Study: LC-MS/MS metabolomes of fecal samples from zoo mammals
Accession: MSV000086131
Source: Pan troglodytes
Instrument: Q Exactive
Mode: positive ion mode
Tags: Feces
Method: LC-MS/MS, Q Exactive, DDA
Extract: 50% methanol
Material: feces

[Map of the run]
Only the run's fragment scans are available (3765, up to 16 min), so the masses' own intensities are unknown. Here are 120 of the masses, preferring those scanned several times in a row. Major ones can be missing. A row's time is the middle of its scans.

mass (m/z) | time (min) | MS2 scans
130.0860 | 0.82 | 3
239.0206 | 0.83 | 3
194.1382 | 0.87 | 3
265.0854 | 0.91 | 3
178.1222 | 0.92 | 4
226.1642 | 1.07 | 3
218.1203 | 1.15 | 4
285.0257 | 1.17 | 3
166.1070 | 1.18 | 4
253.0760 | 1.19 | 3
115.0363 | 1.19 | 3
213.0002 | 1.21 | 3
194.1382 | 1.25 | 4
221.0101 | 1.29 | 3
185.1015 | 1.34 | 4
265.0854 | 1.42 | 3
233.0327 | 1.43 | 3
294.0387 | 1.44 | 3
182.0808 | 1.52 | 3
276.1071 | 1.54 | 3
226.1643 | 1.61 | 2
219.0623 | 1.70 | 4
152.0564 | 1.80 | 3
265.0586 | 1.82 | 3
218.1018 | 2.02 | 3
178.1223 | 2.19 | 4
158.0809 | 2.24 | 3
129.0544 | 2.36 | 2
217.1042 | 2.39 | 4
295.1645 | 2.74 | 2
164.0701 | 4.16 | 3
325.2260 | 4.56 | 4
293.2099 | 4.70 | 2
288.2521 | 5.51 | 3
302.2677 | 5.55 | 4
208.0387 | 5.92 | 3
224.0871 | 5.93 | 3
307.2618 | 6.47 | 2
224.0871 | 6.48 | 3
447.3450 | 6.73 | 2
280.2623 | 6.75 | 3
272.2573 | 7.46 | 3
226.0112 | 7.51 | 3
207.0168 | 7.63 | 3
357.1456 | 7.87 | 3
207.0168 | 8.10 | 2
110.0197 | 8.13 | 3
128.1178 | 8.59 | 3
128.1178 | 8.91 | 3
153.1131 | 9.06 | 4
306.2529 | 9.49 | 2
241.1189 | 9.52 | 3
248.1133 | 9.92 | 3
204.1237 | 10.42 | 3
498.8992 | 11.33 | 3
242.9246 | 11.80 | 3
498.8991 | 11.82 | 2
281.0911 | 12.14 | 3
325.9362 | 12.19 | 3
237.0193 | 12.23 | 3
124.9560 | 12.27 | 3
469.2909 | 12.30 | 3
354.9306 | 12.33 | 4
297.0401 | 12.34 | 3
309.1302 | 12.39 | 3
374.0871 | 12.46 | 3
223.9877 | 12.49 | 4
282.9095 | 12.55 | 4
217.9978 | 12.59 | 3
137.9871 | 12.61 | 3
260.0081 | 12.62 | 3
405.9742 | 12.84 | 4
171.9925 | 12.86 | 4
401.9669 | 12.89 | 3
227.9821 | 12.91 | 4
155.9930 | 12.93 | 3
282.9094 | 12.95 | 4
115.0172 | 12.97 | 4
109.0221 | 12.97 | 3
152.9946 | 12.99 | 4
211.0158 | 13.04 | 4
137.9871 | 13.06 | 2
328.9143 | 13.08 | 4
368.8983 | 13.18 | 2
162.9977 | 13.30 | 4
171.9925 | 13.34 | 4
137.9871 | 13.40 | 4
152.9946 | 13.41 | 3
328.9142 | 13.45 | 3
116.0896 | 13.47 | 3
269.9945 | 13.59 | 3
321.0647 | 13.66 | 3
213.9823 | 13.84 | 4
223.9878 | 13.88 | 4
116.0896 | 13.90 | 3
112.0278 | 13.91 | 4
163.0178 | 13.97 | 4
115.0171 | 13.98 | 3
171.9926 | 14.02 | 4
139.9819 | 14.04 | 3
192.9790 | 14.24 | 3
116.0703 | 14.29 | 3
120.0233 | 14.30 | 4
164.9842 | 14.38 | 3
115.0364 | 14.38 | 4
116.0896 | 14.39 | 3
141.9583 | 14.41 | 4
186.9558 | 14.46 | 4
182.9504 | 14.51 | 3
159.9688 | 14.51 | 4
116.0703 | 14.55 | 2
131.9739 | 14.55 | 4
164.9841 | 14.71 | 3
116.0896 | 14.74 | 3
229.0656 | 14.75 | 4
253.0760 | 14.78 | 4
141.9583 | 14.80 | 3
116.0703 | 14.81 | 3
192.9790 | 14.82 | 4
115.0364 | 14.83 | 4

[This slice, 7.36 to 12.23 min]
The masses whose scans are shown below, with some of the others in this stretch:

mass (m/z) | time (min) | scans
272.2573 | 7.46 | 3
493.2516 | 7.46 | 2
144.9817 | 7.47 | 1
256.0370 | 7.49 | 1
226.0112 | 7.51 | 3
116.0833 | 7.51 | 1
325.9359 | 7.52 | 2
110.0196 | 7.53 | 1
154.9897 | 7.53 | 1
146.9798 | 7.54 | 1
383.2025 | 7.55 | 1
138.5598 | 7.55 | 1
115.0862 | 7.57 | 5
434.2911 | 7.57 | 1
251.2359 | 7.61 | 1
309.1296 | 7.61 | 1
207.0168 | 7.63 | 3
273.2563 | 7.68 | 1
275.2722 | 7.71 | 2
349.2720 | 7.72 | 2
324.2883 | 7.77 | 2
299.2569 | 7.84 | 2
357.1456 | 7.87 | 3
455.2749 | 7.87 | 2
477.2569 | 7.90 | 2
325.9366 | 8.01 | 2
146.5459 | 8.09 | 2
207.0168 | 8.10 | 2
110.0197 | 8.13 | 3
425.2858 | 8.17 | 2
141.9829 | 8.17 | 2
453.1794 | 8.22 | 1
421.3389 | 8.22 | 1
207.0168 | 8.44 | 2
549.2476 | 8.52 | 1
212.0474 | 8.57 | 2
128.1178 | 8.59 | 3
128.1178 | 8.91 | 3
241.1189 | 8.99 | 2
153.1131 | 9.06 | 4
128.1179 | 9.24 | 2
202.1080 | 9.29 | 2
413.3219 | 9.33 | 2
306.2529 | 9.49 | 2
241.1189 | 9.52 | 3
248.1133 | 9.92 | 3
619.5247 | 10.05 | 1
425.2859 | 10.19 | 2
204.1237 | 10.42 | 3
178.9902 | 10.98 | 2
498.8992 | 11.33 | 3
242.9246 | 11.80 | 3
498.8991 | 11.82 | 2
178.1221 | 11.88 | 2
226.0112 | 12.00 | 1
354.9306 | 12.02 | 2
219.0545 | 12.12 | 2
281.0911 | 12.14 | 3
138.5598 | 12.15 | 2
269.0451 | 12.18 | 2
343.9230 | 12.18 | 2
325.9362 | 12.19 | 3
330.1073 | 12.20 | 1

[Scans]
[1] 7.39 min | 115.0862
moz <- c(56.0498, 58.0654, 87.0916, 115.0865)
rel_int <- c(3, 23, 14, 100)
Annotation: Tentatively 1,3-Dimethyl-2-imidazolidinone, CN1CCN(C)C1=O (C5H10N2O, [M+H]+).
Annotated peaks:
- 115.0865: C5H11N2O+ (precursor)
- 87.0916: C4H11N2+
- 58.0654: C3H8N+
- 56.0498: C3H6N+
Possible structures for C5H10N2O [M+H]+ (probability):
- 1,3-Dimethyl-2-imidazolidinone, CN1CCN(C)C1=O: 68%
- 1-methylpiperazin-2-one, CN1CCNCC1=O: 7%
- not listed: 25%

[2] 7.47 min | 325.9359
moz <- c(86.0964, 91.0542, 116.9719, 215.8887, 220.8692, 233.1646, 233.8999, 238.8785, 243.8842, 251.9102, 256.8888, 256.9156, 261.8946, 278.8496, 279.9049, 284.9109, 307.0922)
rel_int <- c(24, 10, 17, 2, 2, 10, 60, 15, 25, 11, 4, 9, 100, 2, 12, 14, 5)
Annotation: Reads as inorganic or metal-containing ion.

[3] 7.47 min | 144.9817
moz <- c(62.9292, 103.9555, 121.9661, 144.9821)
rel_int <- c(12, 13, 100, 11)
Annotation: Reads as inorganic or metal-containing ion.

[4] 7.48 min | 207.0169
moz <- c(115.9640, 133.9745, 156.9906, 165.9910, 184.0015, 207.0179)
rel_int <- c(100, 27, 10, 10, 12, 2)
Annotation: Reads as inorganic or metal-containing ion.

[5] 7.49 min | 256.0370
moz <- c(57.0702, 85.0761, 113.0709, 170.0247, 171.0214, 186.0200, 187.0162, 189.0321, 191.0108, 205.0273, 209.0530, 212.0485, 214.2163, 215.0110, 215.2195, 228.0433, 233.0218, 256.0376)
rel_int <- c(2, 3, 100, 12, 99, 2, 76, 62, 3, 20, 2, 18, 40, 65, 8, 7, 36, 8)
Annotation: Precursor loses CO2 to 212.0485. By mass alone: 113.0709 C5H9N2O+. No formula scored well. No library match.

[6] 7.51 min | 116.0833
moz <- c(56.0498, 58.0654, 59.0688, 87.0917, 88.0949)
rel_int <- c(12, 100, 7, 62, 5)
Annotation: By mass alone: 58.0654 C3H8N+, 56.0498 C3H6N+. No formula scored well. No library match.

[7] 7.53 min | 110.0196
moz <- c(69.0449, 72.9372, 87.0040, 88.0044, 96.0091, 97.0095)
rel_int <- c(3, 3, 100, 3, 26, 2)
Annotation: Reads as inorganic or metal-containing ion.

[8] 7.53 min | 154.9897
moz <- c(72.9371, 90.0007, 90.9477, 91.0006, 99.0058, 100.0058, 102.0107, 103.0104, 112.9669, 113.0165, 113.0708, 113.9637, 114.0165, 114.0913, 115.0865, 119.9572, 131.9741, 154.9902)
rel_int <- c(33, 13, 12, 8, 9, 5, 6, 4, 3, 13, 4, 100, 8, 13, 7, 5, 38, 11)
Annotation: Likely iron adduct ion: FeC4H7N2O+.

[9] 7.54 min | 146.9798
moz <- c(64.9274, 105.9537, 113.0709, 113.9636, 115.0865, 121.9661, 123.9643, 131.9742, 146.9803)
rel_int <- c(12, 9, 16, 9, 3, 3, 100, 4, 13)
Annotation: Reads as inorganic or metal-containing ion.

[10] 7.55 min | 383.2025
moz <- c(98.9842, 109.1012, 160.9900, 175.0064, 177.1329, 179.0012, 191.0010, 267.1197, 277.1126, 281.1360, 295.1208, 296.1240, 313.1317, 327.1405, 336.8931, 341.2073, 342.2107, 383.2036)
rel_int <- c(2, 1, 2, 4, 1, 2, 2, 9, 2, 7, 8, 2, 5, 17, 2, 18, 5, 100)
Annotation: Composition C18H32NaO7+; not identified further.

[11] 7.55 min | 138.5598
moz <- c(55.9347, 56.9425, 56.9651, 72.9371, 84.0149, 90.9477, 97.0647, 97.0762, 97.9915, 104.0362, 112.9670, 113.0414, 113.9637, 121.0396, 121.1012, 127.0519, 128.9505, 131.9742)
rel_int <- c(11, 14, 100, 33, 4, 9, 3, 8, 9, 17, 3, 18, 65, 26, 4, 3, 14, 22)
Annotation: Reads as inorganic or metal-containing ion.

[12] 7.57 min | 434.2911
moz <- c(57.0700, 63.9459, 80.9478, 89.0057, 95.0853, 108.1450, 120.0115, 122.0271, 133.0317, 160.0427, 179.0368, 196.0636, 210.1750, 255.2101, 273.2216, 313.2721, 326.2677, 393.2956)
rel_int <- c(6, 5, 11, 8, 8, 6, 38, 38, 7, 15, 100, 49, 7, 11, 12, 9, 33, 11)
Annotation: C22H44NO5S+; most likely C22H43NO5S as [M+H]+. No structure assigned. Class: Carboxylic acids and derivatives.
Annotated peaks:
- 273.2216: C19H29O+
- 255.2101: C19H27+
- 196.0636: C6H14NO4S+
- 179.0368: C6H11O4S+
- 160.0427: C6H10NO2S+
- 133.0317: C5H9O2S+
- 122.0271: C3H8NO2S+
- 120.0115: C3H6NO2S+
- 95.0853: C7H11+
- 89.0057: C3H5OS+
- 57.0700: C4H9+
Possible structures for C22H43NO5S [M+H]+ (probability):
- CCCCCCCCCCCCCCCC(=O)NC(CSCC(O)CO)C(=O)O: 50%
- CCCCCCCCCCCCCCCC(=O)NC(CSC(CO)CO)C(=O)O: 9%
- not listed: 41%

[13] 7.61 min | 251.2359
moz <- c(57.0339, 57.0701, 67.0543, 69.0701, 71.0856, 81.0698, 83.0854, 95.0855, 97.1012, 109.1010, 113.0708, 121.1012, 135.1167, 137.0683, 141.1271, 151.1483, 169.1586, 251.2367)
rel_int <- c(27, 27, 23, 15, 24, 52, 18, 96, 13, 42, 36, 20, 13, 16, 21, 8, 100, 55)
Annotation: C17H31O+; most likely C17H30O as [M+H]+. No structure assigned. Class: Organooxygen compounds.
Annotated peaks:
- 251.2367: C17H31O+ (precursor)
- 169.1586: C11H21O+
- 151.1483: C11H19+
- 141.1271: C9H17O+
- 135.1167: C10H15+
- 121.1012: C9H13+
- 109.1010: C8H13+
- 97.1012: C7H13+
- 95.0855: C7H11+
- 83.0854: C6H11+
- 81.0698: C6H9+
- 71.0856: C5H11+
- 69.0701: C5H9+
- 67.0543: C5H7+
- 57.0701: C4H9+
- 57.0339: C3H5O+
Possible structures for C17H30O [M+H]+ (probability):
- CCCCCCCCC(=O)C=CC1CCCCC1 (in silico): 11%
- not listed: 89%

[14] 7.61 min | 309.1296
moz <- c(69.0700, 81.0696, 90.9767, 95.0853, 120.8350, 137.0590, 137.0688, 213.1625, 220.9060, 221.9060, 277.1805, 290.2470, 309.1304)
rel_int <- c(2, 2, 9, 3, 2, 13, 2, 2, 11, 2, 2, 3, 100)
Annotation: By mass alone: 95.0853 C7H11+, 81.0696 C6H9+, 69.0700 C5H9+. No formula scored well. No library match.

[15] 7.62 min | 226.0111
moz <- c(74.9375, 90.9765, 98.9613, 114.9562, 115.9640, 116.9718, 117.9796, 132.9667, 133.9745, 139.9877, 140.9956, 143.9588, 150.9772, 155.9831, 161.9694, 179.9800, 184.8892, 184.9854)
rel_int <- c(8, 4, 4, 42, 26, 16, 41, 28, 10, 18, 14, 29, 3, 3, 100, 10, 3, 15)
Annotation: Reads as inorganic or metal-containing ion.

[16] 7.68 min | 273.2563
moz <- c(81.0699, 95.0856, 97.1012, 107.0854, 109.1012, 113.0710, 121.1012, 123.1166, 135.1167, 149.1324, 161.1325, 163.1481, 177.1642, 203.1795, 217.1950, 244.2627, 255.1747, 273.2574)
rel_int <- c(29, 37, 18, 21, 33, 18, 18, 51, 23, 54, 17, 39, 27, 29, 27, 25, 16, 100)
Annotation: Composition C20H33+; not identified further.
Annotated peaks:
- 273.2574: C20H33+ (precursor)
- 217.1950: C16H25+
- 203.1795: C15H23+
- 177.1642: C13H21+
- 163.1481: C12H19+
- 161.1325: C12H17+
- 149.1324: C11H17+
- 135.1167: C10H15+
- 123.1166: C9H15+
- 121.1012: C9H13+
- 109.1012: C8H13+
- 107.0854: C8H11+
- 97.1012: C7H13+
- 95.0856: C7H11+
- 81.0699: C6H9+

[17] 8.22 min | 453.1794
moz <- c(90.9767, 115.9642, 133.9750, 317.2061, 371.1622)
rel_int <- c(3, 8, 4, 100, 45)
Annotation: Formula candidates: C18H34N2O7PS+, score 0.08. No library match.

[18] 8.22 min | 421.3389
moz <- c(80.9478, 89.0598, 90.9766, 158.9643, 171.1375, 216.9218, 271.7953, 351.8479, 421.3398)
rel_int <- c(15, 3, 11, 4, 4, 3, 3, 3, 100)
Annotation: By mass alone: 171.1375 C10H19O2+, 89.0598 C4H9O2+. Commonly read as 89.0598 (polyethylene glycol unit), though other structures fit. No formula scored well. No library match.

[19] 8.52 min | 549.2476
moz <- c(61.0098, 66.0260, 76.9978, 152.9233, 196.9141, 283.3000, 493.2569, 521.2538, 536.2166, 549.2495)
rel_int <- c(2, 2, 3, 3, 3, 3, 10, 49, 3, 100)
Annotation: Precursor loses CO to 521.2538. Formula candidates: C20H41N2O15+, score 0.11. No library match.

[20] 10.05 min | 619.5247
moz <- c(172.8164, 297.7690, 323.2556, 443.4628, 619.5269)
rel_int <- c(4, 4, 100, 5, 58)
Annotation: Best ion formula, uncertain: C37H72NaO5+.
Annotated peaks:
- 619.5269: C37H72NaO5+ (precursor)
- 323.2556: C18H36NaO3+

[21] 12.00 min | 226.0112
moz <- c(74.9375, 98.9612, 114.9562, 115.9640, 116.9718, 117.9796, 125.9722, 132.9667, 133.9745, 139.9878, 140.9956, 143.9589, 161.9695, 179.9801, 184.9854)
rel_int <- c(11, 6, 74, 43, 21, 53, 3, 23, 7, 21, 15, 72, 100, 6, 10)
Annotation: Reads as inorganic or metal-containing ion.

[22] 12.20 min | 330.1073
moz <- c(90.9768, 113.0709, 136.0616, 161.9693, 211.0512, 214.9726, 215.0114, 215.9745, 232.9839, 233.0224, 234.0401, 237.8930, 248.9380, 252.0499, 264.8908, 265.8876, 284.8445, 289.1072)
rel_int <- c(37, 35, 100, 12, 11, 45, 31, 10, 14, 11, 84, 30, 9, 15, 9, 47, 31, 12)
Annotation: By mass alone: 136.0616 C5H6N5+, 113.0709 C5H9N2O+. Commonly read as 136.0616 (protonated adenine), though other structures fit. No formula scored well. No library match.

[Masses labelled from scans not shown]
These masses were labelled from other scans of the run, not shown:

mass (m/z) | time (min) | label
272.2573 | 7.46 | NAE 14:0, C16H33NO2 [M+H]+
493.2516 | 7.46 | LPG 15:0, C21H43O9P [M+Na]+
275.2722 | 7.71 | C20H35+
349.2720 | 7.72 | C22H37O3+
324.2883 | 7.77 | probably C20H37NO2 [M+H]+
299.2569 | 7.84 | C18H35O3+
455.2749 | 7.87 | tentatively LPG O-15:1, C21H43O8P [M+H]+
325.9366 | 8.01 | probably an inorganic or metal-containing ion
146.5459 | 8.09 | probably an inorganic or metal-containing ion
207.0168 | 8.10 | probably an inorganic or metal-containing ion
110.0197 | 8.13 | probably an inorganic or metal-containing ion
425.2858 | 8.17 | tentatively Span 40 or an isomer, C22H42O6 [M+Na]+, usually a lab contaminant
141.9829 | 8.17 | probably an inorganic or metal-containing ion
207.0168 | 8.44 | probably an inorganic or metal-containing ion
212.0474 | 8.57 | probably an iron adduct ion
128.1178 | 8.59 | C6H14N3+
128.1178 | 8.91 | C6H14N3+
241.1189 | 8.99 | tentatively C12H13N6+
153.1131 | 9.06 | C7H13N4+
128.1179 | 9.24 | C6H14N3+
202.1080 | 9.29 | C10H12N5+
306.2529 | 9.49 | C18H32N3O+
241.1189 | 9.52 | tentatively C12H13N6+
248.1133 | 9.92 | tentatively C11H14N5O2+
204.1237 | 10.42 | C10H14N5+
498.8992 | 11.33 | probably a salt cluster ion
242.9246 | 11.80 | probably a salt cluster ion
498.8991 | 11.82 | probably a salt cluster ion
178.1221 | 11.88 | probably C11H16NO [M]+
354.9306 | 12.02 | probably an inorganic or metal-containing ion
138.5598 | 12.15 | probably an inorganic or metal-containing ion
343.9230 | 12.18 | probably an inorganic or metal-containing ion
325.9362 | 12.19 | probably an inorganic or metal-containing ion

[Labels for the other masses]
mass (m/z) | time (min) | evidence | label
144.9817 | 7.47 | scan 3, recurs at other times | probably an inorganic or metal-containing ion (perhaps background, or a peak's tail)
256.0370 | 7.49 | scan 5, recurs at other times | unknown (perhaps background, or a peak's tail)
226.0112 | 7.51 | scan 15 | probably an inorganic or metal-containing ion
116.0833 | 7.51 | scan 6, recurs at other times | unknown (perhaps background, or a peak's tail)
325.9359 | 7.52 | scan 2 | probably an inorganic or metal-containing ion
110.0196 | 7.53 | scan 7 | probably an inorganic or metal-containing ion
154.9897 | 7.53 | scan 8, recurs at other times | probably an iron adduct ion (perhaps background, or a peak's tail)
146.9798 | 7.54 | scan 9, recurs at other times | probably an inorganic or metal-containing ion (perhaps background, or a peak's tail)
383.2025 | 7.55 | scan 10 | probably C18H32NaO7+
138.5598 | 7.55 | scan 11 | probably an inorganic or metal-containing ion
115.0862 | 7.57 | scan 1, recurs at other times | tentatively 1,3-Dimethyl-2-imidazolidinone, C5H10N2O [M+H]+ (perhaps background, or a peak's tail)
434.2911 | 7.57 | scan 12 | probably C22H43NO5S [M+H]+
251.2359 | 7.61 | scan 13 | probably C17H30O [M+H]+
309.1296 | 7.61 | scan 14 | unknown
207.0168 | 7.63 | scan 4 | probably an inorganic or metal-containing ion
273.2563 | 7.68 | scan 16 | C20H33+
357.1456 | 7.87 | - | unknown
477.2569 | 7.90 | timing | probably [M+Na]+ of the molecule that gives 455.2749 (tentatively LPG O-15:1)
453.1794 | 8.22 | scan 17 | unknown
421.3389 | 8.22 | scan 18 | unknown
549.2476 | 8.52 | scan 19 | unknown
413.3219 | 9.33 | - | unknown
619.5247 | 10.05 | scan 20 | tentatively C37H72NaO5+
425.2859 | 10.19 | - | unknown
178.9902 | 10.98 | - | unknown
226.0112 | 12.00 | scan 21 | probably an inorganic or metal-containing ion
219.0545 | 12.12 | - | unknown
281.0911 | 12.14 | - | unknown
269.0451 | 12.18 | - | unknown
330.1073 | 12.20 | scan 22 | unknown

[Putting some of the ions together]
- At 7.87 min, 2 masses probably come from one molecule, tentatively LPG O-15:1 (C21H43O8P): 455.2749 [M+H]+ and 477.2569 [M+Na]+.